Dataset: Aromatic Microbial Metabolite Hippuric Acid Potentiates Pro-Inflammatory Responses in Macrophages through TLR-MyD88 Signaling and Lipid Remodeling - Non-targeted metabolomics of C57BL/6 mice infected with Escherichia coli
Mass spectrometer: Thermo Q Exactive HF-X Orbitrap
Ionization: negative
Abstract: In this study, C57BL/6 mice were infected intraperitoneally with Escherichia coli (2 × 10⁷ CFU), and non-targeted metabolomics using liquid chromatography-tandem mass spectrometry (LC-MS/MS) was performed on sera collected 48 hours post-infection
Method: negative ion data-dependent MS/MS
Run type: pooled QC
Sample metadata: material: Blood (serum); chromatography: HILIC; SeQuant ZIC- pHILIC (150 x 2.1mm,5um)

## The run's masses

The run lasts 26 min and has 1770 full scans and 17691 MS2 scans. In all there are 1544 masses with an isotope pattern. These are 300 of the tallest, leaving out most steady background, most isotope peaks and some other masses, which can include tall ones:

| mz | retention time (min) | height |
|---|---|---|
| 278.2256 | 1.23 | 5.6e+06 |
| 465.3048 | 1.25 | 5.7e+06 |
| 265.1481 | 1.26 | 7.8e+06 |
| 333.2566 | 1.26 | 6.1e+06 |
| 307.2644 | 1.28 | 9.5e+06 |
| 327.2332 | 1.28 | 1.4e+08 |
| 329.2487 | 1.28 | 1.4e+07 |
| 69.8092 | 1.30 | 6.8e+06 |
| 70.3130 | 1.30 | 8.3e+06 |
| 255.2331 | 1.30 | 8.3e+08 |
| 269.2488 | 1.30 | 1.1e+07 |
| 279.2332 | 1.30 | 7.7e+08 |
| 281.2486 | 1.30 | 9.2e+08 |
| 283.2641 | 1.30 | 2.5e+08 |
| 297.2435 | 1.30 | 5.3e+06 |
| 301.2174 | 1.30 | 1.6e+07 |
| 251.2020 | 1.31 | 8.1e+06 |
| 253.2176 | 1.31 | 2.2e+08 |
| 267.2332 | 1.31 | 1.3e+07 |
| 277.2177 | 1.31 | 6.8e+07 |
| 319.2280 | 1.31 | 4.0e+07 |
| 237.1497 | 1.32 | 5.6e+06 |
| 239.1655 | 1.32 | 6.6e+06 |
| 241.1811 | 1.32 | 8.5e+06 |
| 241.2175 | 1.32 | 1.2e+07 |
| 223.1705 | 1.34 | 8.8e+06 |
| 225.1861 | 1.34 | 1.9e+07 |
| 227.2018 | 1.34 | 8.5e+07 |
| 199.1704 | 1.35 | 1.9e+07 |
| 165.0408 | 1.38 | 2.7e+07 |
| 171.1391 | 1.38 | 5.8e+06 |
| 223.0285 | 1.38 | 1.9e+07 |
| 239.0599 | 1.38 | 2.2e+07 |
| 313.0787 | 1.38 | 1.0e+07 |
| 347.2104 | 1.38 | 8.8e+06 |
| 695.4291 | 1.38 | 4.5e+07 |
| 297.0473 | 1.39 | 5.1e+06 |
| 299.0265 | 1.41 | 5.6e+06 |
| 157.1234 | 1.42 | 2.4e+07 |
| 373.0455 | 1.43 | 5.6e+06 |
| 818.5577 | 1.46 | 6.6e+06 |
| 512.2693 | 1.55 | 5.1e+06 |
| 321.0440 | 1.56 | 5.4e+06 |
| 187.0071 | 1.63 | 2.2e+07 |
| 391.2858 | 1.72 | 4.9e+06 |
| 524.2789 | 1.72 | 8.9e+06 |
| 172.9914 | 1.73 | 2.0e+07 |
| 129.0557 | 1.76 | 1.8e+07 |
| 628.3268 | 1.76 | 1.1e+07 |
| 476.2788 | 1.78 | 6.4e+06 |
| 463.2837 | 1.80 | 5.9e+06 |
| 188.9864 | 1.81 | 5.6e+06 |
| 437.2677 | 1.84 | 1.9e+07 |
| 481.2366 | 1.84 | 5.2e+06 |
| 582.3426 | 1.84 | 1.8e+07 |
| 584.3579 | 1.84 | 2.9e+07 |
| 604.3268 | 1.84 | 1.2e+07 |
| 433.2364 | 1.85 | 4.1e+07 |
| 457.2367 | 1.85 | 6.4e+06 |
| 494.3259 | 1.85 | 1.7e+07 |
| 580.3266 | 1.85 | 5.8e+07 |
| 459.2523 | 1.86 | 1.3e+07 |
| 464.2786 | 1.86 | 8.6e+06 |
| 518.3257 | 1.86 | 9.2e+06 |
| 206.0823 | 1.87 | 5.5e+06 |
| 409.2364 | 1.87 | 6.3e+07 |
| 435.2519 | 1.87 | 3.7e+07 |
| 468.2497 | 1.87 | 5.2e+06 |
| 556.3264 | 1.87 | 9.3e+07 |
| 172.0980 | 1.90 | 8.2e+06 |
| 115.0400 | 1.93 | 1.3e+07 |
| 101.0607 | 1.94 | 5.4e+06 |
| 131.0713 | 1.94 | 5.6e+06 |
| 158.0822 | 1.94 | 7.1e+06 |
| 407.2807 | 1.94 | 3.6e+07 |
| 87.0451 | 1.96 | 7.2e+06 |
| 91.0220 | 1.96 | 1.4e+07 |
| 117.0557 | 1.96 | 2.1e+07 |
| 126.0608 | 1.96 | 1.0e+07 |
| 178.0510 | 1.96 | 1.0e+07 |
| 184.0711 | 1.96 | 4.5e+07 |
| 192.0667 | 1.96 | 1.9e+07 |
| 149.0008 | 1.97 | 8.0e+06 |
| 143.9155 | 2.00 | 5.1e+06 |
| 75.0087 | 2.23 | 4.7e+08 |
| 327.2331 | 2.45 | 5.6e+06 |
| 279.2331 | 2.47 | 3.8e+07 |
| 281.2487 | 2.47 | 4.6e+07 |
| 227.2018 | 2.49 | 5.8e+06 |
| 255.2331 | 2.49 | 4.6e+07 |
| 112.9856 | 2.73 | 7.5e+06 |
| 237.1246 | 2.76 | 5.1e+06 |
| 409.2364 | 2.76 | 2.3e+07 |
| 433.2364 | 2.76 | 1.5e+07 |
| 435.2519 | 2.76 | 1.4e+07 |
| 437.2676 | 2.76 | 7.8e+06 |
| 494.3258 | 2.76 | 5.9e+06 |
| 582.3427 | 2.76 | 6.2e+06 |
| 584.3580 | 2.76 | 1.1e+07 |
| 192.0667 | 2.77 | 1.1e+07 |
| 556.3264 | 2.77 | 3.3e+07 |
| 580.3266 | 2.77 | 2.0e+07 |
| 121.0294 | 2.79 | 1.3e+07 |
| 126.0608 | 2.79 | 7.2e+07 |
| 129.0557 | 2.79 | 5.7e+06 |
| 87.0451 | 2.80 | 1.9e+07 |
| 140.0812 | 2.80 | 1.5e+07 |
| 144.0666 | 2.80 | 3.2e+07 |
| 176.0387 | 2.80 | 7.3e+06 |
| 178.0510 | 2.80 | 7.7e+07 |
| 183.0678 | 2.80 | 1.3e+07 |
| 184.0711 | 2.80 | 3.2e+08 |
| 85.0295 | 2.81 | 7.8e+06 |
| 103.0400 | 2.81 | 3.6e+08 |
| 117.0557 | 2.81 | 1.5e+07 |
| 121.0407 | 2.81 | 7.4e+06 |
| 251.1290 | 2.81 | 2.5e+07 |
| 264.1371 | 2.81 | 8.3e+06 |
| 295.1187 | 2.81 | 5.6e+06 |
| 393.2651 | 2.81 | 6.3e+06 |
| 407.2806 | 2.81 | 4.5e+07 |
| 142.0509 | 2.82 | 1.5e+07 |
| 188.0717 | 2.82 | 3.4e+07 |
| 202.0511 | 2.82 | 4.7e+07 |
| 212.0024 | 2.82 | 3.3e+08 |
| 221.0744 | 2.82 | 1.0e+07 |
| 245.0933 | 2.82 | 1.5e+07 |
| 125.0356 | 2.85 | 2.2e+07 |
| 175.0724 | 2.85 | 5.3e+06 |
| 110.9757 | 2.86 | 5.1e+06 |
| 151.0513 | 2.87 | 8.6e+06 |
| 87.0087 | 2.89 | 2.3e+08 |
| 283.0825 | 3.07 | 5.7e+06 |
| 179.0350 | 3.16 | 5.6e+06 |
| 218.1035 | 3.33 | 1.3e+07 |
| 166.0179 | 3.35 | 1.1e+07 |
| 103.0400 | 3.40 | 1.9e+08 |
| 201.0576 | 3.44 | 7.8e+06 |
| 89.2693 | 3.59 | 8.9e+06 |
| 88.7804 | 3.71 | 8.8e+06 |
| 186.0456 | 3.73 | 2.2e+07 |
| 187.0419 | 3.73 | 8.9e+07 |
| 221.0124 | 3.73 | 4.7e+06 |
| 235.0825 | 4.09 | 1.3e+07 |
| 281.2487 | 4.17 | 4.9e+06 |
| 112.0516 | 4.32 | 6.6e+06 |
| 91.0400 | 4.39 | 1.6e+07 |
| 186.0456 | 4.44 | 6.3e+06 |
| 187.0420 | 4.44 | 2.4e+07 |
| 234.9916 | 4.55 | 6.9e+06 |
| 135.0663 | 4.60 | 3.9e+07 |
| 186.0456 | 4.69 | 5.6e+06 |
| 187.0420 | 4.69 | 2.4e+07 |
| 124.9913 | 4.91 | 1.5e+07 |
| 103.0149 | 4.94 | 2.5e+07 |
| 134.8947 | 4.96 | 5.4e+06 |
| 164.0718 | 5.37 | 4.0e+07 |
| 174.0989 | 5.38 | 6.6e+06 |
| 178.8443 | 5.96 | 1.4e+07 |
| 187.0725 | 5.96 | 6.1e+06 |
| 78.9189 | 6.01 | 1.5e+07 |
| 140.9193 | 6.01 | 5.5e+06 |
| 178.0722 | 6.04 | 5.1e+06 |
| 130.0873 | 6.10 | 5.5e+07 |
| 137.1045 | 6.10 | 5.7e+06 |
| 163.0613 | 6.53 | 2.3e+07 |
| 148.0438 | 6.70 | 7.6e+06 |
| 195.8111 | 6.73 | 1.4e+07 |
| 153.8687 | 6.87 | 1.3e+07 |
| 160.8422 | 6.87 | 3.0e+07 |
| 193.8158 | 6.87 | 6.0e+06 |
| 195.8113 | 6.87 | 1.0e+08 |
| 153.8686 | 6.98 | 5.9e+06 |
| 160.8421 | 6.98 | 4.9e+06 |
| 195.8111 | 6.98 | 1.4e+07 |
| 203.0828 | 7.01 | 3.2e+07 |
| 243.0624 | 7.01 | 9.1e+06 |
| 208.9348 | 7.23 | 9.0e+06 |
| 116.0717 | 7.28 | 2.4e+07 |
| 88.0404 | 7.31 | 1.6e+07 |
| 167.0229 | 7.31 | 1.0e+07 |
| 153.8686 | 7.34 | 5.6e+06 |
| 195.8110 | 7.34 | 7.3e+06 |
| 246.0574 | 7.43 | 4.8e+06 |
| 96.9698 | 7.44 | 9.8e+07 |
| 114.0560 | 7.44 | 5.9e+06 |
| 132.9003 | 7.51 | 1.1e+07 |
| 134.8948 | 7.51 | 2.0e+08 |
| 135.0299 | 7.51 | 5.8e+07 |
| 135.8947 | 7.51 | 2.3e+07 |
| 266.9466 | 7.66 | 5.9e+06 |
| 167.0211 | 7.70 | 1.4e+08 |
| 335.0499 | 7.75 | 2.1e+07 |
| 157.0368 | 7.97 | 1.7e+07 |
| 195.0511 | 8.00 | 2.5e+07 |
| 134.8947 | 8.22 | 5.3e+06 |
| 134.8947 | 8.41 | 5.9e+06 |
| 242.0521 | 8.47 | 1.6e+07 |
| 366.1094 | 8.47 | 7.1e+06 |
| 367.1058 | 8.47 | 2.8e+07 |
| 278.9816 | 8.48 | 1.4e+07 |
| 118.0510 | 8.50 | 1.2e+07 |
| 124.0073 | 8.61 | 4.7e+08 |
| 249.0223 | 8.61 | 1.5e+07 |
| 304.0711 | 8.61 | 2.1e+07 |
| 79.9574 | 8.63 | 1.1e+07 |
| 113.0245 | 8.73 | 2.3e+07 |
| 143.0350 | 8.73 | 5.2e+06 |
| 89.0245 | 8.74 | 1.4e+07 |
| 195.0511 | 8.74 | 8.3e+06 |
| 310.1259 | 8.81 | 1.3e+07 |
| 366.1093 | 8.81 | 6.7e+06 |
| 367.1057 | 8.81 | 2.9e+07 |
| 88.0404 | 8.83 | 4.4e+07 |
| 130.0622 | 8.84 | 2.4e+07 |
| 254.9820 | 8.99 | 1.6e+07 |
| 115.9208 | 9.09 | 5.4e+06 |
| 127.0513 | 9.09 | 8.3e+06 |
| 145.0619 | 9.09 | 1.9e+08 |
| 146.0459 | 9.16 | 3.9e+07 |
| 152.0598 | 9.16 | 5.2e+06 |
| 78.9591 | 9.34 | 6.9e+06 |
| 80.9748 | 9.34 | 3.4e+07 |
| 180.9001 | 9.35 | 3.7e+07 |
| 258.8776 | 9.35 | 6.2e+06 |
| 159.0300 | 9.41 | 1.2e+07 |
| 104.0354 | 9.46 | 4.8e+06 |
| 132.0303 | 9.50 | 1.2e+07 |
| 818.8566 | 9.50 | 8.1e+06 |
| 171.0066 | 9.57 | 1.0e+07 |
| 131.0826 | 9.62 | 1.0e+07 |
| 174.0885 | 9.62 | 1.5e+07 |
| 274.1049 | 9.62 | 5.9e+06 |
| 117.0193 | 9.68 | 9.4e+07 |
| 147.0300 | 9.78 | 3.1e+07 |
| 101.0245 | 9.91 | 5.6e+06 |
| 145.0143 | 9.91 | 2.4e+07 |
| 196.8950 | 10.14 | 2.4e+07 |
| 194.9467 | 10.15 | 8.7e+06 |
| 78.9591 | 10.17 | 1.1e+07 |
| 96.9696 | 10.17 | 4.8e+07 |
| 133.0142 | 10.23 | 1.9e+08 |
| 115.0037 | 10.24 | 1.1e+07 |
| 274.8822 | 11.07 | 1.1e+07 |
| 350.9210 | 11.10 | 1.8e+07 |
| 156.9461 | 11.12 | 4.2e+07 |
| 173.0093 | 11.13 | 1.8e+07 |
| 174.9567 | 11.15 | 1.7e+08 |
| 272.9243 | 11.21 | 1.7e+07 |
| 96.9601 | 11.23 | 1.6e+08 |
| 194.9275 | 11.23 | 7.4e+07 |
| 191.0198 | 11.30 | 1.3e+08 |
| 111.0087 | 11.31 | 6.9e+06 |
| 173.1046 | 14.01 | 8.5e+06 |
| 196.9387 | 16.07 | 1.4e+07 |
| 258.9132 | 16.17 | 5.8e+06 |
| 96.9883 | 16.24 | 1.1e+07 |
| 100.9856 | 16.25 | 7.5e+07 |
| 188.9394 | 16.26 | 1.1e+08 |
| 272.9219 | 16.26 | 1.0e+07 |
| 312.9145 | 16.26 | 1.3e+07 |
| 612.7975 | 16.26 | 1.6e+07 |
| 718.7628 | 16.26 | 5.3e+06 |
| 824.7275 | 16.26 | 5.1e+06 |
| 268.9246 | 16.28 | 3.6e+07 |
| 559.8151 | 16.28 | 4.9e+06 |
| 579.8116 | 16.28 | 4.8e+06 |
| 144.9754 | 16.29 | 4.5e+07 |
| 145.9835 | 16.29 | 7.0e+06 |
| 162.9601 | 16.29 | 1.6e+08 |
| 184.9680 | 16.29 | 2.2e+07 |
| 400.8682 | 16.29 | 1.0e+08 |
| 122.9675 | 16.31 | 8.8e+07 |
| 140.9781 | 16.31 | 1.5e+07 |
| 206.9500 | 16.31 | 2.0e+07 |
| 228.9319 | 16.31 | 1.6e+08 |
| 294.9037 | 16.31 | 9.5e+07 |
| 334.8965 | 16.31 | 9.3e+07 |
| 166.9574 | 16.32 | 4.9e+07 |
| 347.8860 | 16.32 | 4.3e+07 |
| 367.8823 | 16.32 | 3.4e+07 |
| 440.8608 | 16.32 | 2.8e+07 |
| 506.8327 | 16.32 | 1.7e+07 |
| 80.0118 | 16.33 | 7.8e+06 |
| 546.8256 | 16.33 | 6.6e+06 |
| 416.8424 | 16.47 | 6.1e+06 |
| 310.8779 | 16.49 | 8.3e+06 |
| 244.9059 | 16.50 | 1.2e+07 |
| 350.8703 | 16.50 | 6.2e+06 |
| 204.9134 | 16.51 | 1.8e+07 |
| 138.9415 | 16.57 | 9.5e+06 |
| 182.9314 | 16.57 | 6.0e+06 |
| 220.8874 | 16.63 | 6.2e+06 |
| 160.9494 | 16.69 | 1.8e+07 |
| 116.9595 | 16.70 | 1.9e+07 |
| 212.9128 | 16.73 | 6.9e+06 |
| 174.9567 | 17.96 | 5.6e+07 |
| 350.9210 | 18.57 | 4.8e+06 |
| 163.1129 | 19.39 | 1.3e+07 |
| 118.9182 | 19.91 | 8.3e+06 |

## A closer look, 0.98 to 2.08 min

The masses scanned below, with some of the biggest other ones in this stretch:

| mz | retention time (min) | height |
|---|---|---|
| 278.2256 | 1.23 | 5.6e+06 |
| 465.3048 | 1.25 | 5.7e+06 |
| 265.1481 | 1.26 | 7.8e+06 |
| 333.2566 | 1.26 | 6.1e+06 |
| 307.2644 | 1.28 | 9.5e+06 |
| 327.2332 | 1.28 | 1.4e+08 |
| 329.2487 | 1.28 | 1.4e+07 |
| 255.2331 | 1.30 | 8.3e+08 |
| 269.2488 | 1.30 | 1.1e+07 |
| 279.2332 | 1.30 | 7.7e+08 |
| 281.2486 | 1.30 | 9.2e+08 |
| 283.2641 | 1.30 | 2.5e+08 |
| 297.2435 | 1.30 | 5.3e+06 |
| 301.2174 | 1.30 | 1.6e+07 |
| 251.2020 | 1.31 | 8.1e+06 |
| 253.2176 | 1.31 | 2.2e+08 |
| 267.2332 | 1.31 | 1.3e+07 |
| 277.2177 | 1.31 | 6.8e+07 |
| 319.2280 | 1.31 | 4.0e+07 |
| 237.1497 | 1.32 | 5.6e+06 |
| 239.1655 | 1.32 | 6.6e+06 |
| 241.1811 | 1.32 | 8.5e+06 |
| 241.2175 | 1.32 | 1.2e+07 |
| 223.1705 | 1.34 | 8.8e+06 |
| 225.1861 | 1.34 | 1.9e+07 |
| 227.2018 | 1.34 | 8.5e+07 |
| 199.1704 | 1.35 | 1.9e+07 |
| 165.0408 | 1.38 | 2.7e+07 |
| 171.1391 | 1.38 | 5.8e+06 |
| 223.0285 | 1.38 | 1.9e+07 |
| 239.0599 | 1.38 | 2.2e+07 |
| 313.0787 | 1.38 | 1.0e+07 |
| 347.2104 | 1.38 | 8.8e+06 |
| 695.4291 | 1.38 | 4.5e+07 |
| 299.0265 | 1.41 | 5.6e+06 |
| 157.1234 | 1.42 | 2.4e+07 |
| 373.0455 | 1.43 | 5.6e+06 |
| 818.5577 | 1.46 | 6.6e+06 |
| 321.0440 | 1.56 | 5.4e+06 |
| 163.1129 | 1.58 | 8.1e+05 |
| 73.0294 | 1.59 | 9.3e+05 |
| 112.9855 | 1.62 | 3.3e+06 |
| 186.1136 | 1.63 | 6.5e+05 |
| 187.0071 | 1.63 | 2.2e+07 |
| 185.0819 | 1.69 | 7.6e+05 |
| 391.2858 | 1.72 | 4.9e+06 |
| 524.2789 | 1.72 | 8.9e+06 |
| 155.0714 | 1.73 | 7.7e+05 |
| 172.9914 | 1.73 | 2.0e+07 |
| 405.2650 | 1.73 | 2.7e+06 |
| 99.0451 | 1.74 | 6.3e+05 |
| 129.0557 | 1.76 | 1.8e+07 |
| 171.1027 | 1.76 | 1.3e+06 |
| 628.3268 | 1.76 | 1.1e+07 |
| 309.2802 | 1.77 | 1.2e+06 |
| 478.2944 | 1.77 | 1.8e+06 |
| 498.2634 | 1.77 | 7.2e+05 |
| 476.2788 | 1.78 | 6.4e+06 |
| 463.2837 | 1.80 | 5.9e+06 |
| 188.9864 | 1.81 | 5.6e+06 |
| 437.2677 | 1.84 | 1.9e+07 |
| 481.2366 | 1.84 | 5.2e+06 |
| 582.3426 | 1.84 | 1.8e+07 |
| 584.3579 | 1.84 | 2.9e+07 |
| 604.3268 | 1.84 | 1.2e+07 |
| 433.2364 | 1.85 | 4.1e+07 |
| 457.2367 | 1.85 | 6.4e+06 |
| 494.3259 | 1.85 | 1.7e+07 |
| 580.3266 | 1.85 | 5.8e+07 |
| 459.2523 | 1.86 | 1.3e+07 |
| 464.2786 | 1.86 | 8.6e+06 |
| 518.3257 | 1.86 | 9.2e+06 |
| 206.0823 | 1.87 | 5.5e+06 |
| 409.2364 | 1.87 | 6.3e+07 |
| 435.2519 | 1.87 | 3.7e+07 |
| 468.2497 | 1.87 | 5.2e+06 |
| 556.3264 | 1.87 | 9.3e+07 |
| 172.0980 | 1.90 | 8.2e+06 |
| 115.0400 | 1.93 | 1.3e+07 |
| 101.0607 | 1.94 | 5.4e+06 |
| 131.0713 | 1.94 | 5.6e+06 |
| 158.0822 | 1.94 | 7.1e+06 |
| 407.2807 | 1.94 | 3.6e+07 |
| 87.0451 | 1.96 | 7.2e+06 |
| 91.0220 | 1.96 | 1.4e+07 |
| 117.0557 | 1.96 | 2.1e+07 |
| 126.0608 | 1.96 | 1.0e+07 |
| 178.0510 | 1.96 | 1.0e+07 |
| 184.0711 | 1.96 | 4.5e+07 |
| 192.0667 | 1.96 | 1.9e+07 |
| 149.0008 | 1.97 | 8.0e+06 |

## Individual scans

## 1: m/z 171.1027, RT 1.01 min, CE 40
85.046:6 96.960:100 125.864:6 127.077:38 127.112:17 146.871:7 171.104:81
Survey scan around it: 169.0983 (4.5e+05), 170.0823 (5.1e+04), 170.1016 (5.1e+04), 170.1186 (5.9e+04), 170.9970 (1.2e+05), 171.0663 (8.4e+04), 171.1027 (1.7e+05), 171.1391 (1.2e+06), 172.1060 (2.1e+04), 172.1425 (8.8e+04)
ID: Best ion formula, uncertain: C9H15O3-. The call may need more than this one scan. The spectrum may be mixed.

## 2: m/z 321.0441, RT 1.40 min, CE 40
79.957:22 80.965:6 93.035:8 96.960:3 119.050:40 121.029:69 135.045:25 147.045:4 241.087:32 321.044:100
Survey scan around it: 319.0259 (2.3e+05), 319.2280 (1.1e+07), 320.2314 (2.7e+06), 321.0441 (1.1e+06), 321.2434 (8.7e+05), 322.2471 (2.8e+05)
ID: Tentatively O=S(=O)(O)Oc1ccc(C2COc3cc(O)ccc3C2)cc1 or a related isomer (C15H14O6S, [M-H]-). Confidence 0.52.
Candidates for C15H14O6S [M-H]-, with the chance of each: O=S(=O)(O)Oc1ccc(C2COc3cc(O)ccc3C2)cc1: 0.29; O=S(=O)(O)Oc1ccc(C2CCc3ccc(O)cc3O2)cc1 (in silico): 0.03; something else: 0.68
Fragment ions: 80.965 = HO3S-; 93.035 = C6H5O-; 96.960 = HO4S-; 119.050 = C8H7O-; 121.029 = C7H5O2-; 135.045 = C8H7O2-; 147.045 = C9H7O2-; 241.087 = C15H13O3- loss of SO3; 321.044 = C15H13O6S- precursor

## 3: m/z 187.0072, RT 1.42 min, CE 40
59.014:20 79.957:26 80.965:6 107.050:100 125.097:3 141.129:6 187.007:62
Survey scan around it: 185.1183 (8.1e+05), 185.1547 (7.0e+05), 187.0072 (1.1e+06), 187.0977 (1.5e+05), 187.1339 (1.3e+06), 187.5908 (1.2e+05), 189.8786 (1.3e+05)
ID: [M-H]- of C7H8O4S, probably p-Cresol sulfate, Cc1ccc(OS(=O)(=O)O)cc1. Confidence 0.72. Likely class: Organic sulfuric acids and derivatives. The spectrum may be mixed.
Candidates for C7H8O4S [M-H]-, with the chance of each: p-Cresol sulfate, Cc1ccc(OS(=O)(=O)O)cc1: 0.72; o-cresol sulfate, Cc1ccccc1OS(=O)(=O)O: 0.05; something else: 0.23
Fragment ions: 59.014 = C2H3O2-; 80.965 = HO3S-; 107.050 = C7H7O- (piece *Oc1ccc(C)cc1); 187.007 = C7H7O4S- precursor

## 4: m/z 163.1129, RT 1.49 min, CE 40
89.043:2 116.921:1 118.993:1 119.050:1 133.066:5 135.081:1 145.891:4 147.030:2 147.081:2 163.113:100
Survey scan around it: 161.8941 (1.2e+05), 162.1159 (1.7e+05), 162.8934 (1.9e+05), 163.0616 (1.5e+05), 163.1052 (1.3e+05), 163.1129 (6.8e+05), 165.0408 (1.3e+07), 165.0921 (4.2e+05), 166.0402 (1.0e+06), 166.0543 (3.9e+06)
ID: C11H15O-; most likely C11H16O as [M-H]-. No structure assigned.

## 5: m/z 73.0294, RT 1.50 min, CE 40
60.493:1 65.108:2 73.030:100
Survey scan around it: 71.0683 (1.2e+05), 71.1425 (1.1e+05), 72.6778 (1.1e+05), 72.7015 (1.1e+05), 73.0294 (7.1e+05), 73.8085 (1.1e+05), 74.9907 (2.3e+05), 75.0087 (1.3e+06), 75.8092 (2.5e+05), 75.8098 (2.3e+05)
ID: The ion is C3H5O2-. Possibly formed in the source.

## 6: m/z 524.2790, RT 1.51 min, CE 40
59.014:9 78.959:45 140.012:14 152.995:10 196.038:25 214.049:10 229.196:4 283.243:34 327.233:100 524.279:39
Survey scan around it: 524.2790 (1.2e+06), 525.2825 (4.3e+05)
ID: [M-H]- of LPE 22:6, C27H44NO7P (rule-based lipid annotation).
Fragment ions: 59.014 = C2H3O2-; 78.959 = O3P-; 140.012 = C2H7NO4P-; 152.995 = C3H6O5P-; 196.038 = C5H11NO5P-; 214.049 = C5H13NO6P-; 283.243 = C21H31-; 327.233 = C22H31O2-; 524.279 = C27H43NO7P- precursor

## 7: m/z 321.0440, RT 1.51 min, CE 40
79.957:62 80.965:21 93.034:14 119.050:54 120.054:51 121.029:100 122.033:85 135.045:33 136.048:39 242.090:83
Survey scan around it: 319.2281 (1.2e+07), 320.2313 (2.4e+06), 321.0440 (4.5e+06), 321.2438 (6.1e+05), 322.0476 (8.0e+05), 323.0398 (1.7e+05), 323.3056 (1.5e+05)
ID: C15H13O6S-; most likely C15H14O6S as [M-H]-. No structure assigned. Confidence 0.71.
Candidates for C15H14O6S [M-H]-, with the chance of each: O=S(=O)(O)Oc1ccc(C2COc3cc(O)ccc3C2)cc1: 0.23; O=S(=O)(O)Oc1cccc(C2COc3cc(O)ccc3C2)c1 (in silico): 0.06; something else: 0.71
Fragment ions: 80.965 = HO3S-; 93.034 = C6H5O-; 119.050 = C8H7O-; 121.029 = C7H5O2-; 135.045 = C8H7O2-

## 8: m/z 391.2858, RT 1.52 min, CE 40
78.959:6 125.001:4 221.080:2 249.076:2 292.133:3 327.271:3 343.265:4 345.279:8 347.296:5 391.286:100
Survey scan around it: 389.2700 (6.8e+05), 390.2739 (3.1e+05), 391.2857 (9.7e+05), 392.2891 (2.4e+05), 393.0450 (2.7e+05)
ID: The ion is C24H39O4-.

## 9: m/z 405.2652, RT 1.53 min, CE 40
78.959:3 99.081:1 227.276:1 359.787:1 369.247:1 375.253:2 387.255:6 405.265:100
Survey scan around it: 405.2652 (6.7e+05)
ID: Precursor loses H2O to 387.255, CH2O to 375.253.

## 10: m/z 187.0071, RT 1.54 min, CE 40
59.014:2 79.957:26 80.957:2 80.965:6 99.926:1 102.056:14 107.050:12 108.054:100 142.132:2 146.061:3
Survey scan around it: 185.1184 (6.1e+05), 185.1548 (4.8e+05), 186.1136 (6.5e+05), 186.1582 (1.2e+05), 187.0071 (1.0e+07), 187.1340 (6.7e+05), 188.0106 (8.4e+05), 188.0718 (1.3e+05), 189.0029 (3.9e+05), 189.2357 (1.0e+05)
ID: The ion is C7H7O4S-. Much of the strong signal is not assigned to this ion.

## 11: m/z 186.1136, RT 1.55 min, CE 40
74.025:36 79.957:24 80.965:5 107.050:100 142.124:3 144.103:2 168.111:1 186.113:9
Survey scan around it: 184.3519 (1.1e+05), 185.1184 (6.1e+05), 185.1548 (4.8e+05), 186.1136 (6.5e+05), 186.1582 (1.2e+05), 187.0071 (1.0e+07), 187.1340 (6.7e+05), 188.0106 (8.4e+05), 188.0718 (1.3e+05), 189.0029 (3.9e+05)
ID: The ion is C9H16NO3-. Confidence 0.90.
Candidates for C9H17NO3 [M-H]-, with the chance of each: N-Heptanoylglycine, CCCCCCC(=O)NCC(=O)O: 0.20; 4-methylhexanoylglycine, CCC(C)CCC(=O)NCC(=O)O: 0.08; CC(C)CCCC(=O)NCC(=O)O (in silico): 0.03; something else: 0.69
Fragment ions: 74.025 = C2H4NO2-; 107.050 = C7H7O-; 186.113 = C9H16NO3- precursor

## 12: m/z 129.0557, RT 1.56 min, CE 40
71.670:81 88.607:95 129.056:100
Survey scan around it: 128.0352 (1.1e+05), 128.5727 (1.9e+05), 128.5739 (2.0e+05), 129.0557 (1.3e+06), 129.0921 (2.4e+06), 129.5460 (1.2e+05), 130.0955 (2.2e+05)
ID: Best ion formula, uncertain: C6H9O3-. This scan alone may not settle the call. The spectrum may be mixed.

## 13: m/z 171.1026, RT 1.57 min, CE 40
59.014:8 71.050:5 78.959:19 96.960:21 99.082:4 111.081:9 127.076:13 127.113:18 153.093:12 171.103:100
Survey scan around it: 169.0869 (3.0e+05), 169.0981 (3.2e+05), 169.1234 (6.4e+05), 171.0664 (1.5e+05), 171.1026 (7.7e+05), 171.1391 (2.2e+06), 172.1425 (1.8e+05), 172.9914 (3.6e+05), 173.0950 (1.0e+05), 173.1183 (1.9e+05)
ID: The ion is C9H15O3-. Confidence 1.00. The spectrum may be mixed.
Fragment ions: 59.014 = C2H3O2-; 71.050 = C4H7O-; 99.082 = C6H11O- loss of C3H4O2; 111.081 = C7H11O- loss of C2H4O2; 127.076 = C7H11O2- loss of C2H4O; 127.113 = C8H15O- loss of CO2; 153.093 = C9H13O2- loss of H2O; 171.103 = C9H15O3- precursor

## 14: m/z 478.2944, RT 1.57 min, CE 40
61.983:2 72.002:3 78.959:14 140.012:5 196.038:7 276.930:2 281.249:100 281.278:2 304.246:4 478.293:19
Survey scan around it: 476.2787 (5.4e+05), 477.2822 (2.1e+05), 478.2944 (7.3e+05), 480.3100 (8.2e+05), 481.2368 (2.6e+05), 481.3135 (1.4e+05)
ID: LPE 18:1, C23H46NO7P, [M-H]-; lysophosphatidylethanolamine by its class-specific fragments.
Fragment ions: 78.959 = O3P-; 140.012 = C2H7NO4P-; 196.038 = C5H11NO5P-; 281.249 = C18H33O2-; 478.293 = C23H45NO7P- precursor

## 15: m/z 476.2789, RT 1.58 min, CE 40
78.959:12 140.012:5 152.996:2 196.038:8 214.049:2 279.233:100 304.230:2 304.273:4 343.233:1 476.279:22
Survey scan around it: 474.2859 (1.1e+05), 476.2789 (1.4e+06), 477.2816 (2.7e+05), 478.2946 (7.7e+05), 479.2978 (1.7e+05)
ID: LPE 18:2, C23H44NO7P, [M-H]-; lysophosphatidylethanolamine by its class-specific fragments. The chain is known only by its carbons and double bonds.
Fragment ions: 78.959 = O3P-; 140.012 = C2H7NO4P-; 196.038 = C5H11NO5P-; 279.233 = C18H31O2-; 476.279 = C23H43NO7P- precursor

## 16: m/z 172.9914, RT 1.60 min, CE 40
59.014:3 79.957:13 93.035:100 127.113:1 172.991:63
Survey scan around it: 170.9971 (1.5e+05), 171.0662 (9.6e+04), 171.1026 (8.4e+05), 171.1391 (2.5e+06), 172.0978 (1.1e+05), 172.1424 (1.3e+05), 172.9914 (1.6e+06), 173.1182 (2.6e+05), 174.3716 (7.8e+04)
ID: [M-H]- of C6H6O4S; best candidate, uncertain: Phenylsulfate, O=S(=O)(O)Oc1ccccc1. Confidence 0.53.
Candidates for C6H6O4S [M-H]-, with the chance of each: Phenylsulfate, O=S(=O)(O)Oc1ccccc1: 0.53; O-phenolsulfonic acid, O=S(=O)(O)c1ccccc1O: 0.04; something else: 0.43
Fragment ions: 93.035 = C6H5O- loss of SO3; 172.991 = C6H5O4S- precursor

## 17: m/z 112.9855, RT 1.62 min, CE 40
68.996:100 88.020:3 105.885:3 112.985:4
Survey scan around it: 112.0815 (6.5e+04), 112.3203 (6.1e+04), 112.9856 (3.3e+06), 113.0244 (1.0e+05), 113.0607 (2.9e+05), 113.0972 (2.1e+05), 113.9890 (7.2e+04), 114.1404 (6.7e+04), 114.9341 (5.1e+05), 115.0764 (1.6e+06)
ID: [M-H]- of C2HF3O2, probably Trifluoroacetic acid, O=C(O)C(F)(F)F. Confidence 0.77. Likely class: Carboxylic acids and derivatives.
Candidates for C2HF3O2 [M-H]-, with the chance of each: Trifluoroacetic acid, O=C(O)C(F)(F)F: 0.77; something else: 0.23
Fragment ions: 68.996 = CF3- loss of CO2; 112.985 = C2F3O2- precursor

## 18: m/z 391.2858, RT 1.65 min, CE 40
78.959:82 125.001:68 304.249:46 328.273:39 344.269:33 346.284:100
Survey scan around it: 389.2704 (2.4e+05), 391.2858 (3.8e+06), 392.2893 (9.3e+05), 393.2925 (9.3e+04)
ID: Best ion formula, uncertain: C24H39O4-. Much of the strong signal is not assigned to this ion.

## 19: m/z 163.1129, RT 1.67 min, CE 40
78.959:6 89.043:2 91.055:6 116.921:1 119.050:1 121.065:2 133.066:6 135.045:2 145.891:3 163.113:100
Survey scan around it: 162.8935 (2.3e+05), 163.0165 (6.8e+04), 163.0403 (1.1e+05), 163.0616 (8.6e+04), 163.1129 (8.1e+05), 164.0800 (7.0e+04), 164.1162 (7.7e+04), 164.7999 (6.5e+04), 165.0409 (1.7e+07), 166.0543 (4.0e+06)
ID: C11H15O-; most likely C11H16O as [M-H]-. No structure assigned.

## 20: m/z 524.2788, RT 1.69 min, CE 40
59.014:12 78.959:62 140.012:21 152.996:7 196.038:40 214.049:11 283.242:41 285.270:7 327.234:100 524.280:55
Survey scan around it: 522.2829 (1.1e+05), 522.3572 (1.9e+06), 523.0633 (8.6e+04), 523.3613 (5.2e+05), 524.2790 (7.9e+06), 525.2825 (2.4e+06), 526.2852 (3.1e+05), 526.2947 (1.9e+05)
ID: Level 3: LPE 22:6 | C27H44NO7P | [M-H]-.
Fragment ions: 59.014 = C2H3O2-; 78.959 = O3P-; 140.012 = C2H7NO4P-; 152.996 = C3H6O5P-; 196.038 = C5H11NO5P-; 214.049 = C5H13NO6P-; 283.242 = C21H31-; 327.234 = C22H31O2-; 524.280 = C27H43NO7P- precursor

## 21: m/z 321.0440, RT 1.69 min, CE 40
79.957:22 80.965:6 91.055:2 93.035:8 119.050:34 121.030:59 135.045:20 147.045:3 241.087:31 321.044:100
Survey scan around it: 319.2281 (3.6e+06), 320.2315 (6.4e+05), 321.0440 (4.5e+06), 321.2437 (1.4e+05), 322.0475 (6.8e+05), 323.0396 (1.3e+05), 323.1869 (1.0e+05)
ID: Tentatively O=S(=O)(O)Oc1ccc(C2COc3cc(O)ccc3C2)cc1 or a related isomer (C15H14O6S, [M-H]-). Confidence 0.52.
Candidates for C15H14O6S [M-H]-, with the chance of each: O=S(=O)(O)Oc1ccc(C2COc3cc(O)ccc3C2)cc1: 0.29; O=S(=O)(O)Oc1ccc(C2CCc3ccc(O)cc3O2)cc1 (in silico): 0.03; something else: 0.68
Fragment ions: 80.965 = HO3S-; 93.035 = C6H5O-; 119.050 = C8H7O-; 121.030 = C7H5O2-; 135.045 = C8H7O2-; 147.045 = C9H7O2-; 241.087 = C15H13O3- loss of SO3; 321.044 = C15H13O6S- precursor

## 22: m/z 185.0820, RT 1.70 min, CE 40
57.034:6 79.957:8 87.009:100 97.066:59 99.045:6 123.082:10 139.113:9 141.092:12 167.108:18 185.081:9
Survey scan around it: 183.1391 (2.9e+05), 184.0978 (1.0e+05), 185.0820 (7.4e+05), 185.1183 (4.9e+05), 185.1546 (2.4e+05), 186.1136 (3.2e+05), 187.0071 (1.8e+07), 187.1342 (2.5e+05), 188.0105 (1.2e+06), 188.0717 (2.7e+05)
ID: The ion is C9H13O4-. Confidence 0.99.
Fragment ions: 57.034 = C3H5O-; 87.009 = C3H3O3- loss of C6H10O; 97.066 = C6H9O- loss of C3H4O3; 99.045 = C5H7O2- loss of C4H6O2; 123.082 = C8H11O- loss of CH2O3; 141.092 = C8H13O2- loss of CO2; 185.081 = C9H13O4- precursor

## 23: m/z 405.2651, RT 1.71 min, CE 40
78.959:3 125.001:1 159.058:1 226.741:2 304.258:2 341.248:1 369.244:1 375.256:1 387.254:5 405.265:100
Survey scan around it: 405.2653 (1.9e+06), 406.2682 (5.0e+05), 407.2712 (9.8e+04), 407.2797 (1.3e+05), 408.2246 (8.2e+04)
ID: The ion is C24H37O5-. This scan alone may not settle the call.

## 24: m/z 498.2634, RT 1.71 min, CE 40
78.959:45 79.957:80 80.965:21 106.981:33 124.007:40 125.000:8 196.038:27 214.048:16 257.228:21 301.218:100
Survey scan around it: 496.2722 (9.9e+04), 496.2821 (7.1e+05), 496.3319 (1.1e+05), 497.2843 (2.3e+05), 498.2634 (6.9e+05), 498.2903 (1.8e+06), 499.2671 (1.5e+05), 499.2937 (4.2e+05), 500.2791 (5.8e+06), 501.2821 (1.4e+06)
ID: The ion is C25H41NO7P-. Confidence 0.99.
Fragment ions: 78.959 = O3P-; 125.000 = C2H6O4P-; 196.038 = C5H11NO5P-; 214.048 = C5H13NO6P-; 257.228 = C19H29-; 301.218 = C20H29O2-

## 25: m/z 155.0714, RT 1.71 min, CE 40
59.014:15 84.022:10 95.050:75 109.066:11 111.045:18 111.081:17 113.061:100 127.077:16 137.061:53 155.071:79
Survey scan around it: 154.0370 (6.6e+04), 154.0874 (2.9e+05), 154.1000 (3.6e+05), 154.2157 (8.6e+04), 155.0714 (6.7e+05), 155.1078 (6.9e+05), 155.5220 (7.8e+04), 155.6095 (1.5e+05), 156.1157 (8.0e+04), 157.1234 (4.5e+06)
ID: The ion is C8H11O3-. Confidence 1.00.
Fragment ions: 59.014 = C2H3O2- loss of C6H8O; 95.050 = C6H7O- loss of C2H4O2; 109.066 = C7H9O- loss of CH2O2; 111.045 = C6H7O2- loss of C2H4O; 111.081 = C7H11O- loss of CO2; 113.061 = C6H9O2- loss of C2H2O; 127.077 = C7H11O2- loss of CO; 137.061 = C8H9O2- loss of H2O; 155.071 = C8H11O3- precursor

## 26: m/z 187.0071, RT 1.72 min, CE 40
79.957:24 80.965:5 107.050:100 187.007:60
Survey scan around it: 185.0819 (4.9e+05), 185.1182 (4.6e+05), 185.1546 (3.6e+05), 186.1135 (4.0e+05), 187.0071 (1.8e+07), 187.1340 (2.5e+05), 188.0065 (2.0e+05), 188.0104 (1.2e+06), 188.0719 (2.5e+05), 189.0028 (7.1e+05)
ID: [M-H]- of C7H8O4S, probably p-Cresol sulfate, Cc1ccc(OS(=O)(=O)O)cc1. Confidence 0.74. Likely class: Organic sulfuric acids and derivatives.
Candidates for C7H8O4S [M-H]-, with the chance of each: p-Cresol sulfate, Cc1ccc(OS(=O)(=O)O)cc1: 0.74; o-cresol sulfate, Cc1ccccc1OS(=O)(=O)O: 0.05; something else: 0.21
Fragment ions: 80.965 = HO3S-; 107.050 = C7H7O- (piece *Oc1ccc(C)cc1); 187.007 = C7H7O4S- precursor

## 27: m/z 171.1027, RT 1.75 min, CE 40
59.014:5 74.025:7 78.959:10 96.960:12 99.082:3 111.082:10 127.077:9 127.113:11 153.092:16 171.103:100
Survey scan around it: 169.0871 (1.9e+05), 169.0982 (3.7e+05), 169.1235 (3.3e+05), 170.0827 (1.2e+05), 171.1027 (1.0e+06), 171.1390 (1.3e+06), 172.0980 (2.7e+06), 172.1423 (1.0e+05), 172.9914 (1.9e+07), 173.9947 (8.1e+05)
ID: The ion is C9H15O3-. Possibly formed in the source. Confidence 1.00.
Fragment ions: 59.014 = C2H3O2-; 99.082 = C6H11O- loss of C3H4O2; 111.082 = C7H11O- loss of C2H4O2; 127.077 = C7H11O2- loss of C2H4O; 127.113 = C8H15O- loss of CO2; 153.092 = C9H13O2- loss of H2O; 171.103 = C9H15O3- precursor

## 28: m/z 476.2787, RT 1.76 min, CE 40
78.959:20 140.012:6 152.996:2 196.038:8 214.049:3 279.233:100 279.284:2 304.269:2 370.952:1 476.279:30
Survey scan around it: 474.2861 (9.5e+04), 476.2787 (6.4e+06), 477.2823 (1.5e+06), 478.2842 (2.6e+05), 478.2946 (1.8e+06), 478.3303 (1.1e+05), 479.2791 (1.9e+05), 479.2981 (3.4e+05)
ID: LPE 18:2, C23H44NO7P, [M-H]-; lysophosphatidylethanolamine by its class-specific fragments.
Fragment ions: 78.959 = O3P-; 140.012 = C2H7NO4P-; 196.038 = C5H11NO5P-; 279.233 = C18H31O2-; 476.279 = C23H43NO7P- precursor

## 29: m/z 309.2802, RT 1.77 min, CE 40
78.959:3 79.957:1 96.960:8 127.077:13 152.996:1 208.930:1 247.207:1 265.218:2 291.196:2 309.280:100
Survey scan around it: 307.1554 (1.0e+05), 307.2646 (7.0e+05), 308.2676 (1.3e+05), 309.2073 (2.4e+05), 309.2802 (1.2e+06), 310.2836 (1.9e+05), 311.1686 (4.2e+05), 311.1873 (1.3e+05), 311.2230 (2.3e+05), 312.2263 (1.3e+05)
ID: C20H37O2-; most likely C20H38O2 as [M-H]-. No structure assigned. Confidence 0.98.
Fragment ions: 127.077 = C7H11O2-; 247.207 = C17H27O-; 265.218 = C17H29O2- loss of C3H8; 309.280 = C20H37O2- precursor

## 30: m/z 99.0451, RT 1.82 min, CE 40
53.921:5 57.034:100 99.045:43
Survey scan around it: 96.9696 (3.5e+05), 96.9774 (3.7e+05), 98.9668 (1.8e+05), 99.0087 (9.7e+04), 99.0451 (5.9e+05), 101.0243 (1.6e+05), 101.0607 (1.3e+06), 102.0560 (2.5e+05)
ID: The ion is C5H7O2-. Possibly formed in the source. Confidence 0.96.
Fragment ions: 57.034 = C3H5O- loss of C2H2O; 99.045 = C5H7O2- precursor

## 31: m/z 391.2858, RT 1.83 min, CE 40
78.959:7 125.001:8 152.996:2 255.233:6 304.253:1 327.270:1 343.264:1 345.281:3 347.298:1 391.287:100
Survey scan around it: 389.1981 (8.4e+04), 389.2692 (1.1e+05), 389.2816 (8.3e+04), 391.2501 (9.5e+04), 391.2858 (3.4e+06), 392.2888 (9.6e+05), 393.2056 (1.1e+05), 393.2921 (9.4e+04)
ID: The ion is C24H39O4-.

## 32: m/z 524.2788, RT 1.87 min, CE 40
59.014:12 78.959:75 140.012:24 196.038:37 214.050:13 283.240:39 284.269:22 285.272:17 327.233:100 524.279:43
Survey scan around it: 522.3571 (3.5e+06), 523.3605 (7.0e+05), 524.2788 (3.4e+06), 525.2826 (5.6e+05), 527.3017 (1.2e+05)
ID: [M-H]- of LPE 22:6, C27H44NO7P (rule-based lipid annotation).
Fragment ions: 59.014 = C2H3O2-; 78.959 = O3P-; 140.012 = C2H7NO4P-; 196.038 = C5H11NO5P-; 327.233 = C22H31O2-; 524.279 = C27H43NO7P- precursor

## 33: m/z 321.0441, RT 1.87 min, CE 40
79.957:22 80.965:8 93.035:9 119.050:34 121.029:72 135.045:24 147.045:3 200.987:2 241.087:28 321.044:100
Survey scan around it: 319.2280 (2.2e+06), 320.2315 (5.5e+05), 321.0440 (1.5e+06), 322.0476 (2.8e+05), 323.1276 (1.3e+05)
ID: Tentatively O=S(=O)(O)Oc1ccc(C2COc3cc(O)ccc3C2)cc1 or a related isomer (C15H14O6S, [M-H]-). Confidence 0.52.
Candidates for C15H14O6S [M-H]-, with the chance of each: O=S(=O)(O)Oc1ccc(C2COc3cc(O)ccc3C2)cc1: 0.29; O=S(=O)(O)Oc1ccc(C2CCc3ccc(O)cc3O2)cc1 (in silico): 0.03; something else: 0.68
Fragment ions: 80.965 = HO3S-; 93.035 = C6H5O-; 119.050 = C8H7O-; 121.029 = C7H5O2-; 135.045 = C8H7O2-; 147.045 = C9H7O2-; 241.087 = C15H13O3- loss of SO3; 321.044 = C15H13O6S- precursor

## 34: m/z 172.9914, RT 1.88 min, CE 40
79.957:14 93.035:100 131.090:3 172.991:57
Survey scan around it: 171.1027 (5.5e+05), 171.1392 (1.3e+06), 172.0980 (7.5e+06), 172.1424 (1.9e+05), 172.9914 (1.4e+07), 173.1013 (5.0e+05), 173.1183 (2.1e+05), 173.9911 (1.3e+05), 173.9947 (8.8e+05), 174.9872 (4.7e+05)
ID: [M-H]- of C6H6O4S: Phenylsulfate, O=S(=O)(O)Oc1ccccc1. Confidence 0.94.
Candidates for C6H6O4S [M-H]-, with the chance of each: Phenylsulfate, O=S(=O)(O)Oc1ccccc1: 0.94; something else: 0.06
Fragment ions: 93.035 = C6H5O- (piece *Oc1ccccc1); 172.991 = C6H5O4S- precursor

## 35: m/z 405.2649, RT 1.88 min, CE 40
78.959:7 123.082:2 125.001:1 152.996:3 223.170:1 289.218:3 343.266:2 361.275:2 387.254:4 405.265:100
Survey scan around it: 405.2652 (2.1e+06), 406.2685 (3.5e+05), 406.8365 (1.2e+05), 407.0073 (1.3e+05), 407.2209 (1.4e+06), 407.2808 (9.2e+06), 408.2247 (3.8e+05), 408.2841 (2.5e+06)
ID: The ion is C24H37O5-.

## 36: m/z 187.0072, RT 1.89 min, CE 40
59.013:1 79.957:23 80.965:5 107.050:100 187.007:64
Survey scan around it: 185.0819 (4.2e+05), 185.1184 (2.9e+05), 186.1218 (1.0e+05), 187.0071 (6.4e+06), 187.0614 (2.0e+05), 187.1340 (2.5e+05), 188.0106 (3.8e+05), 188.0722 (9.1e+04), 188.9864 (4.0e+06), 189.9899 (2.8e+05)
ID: [M-H]- of C7H8O4S, probably p-Cresol sulfate, Cc1ccc(OS(=O)(=O)O)cc1. Confidence 0.74. Likely class: Organic sulfuric acids and derivatives.
Candidates for C7H8O4S [M-H]-, with the chance of each: p-Cresol sulfate, Cc1ccc(OS(=O)(=O)O)cc1: 0.74; o-cresol sulfate, Cc1ccccc1OS(=O)(=O)O: 0.05; something else: 0.21
Fragment ions: 80.965 = HO3S-; 107.050 = C7H7O- (piece *Oc1ccc(C)cc1); 187.007 = C7H7O4S- precursor

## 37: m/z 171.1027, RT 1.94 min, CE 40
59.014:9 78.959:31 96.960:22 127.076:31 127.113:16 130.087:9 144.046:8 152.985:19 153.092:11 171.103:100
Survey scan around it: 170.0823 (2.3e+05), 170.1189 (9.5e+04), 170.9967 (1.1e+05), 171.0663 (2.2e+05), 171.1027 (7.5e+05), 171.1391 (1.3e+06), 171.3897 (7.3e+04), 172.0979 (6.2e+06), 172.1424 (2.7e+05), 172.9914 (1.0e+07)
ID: The ion is C9H15O3-. Possibly formed in the source. The spectrum may be mixed.

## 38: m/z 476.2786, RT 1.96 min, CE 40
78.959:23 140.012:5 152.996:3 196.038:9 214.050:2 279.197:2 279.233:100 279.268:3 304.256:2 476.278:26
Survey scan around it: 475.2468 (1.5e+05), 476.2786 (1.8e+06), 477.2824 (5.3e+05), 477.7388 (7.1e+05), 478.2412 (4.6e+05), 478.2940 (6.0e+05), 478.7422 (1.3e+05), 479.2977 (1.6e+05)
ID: Fragments are those of a lysophosphatidylethanolamine. Mass fits LPE 18:2, C23H44NO7P, as [M-H]-.
Fragment ions: 78.959 = O3P-; 140.012 = C2H7NO4P-; 196.038 = C5H11NO5P-; 279.233 = C18H31O2-; 476.278 = C23H43NO7P- precursor

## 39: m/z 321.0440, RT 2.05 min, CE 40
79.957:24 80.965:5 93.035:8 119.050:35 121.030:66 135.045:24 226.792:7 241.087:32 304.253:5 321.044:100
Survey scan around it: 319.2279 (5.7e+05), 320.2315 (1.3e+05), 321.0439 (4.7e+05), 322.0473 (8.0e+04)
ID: Tentatively O=S(=O)(O)Oc1ccc(C2COc3cc(O)ccc3C2)cc1 or a related isomer (C15H14O6S, [M-H]-). Confidence 0.52.
Candidates for C15H14O6S [M-H]-, with the chance of each: O=S(=O)(O)Oc1ccc(C2COc3cc(O)ccc3C2)cc1: 0.29; O=S(=O)(O)Oc1ccc(C2CCc3ccc(O)cc3O2)cc1 (in silico): 0.03; something else: 0.68
Fragment ions: 80.965 = HO3S-; 93.035 = C6H5O-; 119.050 = C8H7O-; 121.030 = C7H5O2-; 135.045 = C8H7O2-; 241.087 = C15H13O3- loss of SO3; 321.044 = C15H13O6S- precursor

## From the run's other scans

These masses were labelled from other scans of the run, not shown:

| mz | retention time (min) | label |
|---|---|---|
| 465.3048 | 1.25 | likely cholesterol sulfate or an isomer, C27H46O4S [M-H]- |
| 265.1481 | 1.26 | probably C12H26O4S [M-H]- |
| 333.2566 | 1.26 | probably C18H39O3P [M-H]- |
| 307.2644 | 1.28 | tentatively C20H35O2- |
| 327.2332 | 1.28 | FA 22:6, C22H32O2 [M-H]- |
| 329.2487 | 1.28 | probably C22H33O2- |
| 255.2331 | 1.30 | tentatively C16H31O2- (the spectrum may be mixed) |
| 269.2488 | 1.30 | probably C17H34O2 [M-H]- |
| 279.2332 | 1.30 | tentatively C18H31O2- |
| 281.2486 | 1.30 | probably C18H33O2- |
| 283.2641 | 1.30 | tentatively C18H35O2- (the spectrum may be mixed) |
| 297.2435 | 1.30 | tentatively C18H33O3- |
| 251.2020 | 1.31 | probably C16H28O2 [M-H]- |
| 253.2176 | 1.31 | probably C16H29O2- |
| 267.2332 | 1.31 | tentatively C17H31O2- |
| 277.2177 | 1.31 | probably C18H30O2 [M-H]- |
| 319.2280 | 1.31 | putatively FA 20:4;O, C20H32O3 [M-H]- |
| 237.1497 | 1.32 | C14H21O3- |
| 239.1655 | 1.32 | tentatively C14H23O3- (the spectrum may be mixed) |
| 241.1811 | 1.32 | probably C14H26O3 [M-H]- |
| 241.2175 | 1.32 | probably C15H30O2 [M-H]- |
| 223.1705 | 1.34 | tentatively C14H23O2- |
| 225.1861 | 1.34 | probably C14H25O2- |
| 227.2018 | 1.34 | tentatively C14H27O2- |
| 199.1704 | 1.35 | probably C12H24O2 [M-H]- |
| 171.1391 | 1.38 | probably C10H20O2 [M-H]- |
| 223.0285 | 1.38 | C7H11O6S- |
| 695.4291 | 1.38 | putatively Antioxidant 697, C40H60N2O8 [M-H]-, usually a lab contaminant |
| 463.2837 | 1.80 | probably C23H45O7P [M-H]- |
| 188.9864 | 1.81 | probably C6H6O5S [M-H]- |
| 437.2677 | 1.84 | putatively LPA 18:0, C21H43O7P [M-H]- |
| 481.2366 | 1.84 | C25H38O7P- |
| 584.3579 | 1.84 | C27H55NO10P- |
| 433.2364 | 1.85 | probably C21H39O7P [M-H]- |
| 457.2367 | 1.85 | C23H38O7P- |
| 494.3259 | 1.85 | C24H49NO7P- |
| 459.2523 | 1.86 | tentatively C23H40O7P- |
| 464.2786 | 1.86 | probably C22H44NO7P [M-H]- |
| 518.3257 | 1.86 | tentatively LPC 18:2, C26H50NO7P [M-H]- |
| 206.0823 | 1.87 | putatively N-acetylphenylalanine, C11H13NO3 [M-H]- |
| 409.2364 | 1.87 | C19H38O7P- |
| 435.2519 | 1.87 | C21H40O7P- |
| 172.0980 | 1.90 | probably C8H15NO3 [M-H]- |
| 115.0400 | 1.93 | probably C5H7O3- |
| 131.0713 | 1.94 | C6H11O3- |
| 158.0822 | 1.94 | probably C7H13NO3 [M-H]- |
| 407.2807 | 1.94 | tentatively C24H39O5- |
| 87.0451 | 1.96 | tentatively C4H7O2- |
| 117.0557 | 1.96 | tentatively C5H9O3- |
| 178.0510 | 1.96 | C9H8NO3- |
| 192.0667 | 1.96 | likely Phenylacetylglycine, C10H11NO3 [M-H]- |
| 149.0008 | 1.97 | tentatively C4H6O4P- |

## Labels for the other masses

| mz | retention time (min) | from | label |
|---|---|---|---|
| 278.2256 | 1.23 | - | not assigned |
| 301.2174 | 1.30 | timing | probably [M-H-H2O]- of the molecule that gives 319.2280 (putatively FA 20:4;O) |
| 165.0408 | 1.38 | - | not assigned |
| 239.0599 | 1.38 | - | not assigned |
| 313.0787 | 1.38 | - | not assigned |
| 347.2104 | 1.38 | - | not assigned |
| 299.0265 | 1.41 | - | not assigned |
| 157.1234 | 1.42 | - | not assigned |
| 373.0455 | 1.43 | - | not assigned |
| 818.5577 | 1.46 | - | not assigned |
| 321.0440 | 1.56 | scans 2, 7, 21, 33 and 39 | tentatively O=S(=O)(O)Oc1ccc(C2COc3cc(O)ccc3C2)cc1 or an isomer, C15H14O6S [M-H]- |
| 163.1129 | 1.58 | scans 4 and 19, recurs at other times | probably C11H16O [M-H]- (perhaps background, or a peak's tail) |
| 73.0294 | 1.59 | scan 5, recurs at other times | probably C3H5O2- (perhaps background, or a peak's tail) |
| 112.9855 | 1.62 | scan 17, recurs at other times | likely Trifluoroacetic acid, C2HF3O2 [M-H]-, usually a lab contaminant (perhaps background, or a peak's tail) |
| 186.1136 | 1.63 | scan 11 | C9H16NO3- |
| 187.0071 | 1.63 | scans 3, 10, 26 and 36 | likely p-Cresol sulfate, C7H8O4S [M-H]- (the spectrum may be mixed) |
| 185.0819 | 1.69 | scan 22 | C9H13O4- |
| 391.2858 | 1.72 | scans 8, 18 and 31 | probably C24H39O4- |
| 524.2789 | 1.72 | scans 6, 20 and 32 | LPE 22:6, C27H44NO7P [M-H]- |
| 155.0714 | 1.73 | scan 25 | C8H11O3- |
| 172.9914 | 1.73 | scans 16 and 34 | Phenylsulfate, C6H6O4S [M-H]- |
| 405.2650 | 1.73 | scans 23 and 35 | probably C24H37O5- |
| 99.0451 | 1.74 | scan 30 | probably C5H7O2- |
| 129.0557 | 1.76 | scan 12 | tentatively C6H9O3- (the spectrum may be mixed) |
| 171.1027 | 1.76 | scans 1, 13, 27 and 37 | tentatively C9H15O3- (the spectrum may be mixed) |
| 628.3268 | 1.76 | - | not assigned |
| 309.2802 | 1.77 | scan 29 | probably C20H38O2 [M-H]- |
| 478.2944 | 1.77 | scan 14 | LPE 18:1, C23H46NO7P [M-H]- |
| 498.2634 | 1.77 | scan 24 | C25H41NO7P- |
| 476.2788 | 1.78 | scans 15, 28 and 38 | LPE 18:2, C23H44NO7P [M-H]- |
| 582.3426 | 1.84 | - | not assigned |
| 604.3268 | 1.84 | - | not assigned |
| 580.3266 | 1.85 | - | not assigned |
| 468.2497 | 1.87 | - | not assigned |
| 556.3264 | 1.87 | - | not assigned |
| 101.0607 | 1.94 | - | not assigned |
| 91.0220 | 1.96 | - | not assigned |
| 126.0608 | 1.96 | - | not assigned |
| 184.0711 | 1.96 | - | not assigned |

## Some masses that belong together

- At 1.31 min, 2 masses probably come from one molecule, putatively FA 20:4;O (C20H32O3): 319.2280 [M-H]- and 301.2174 [M-H-H2O]-.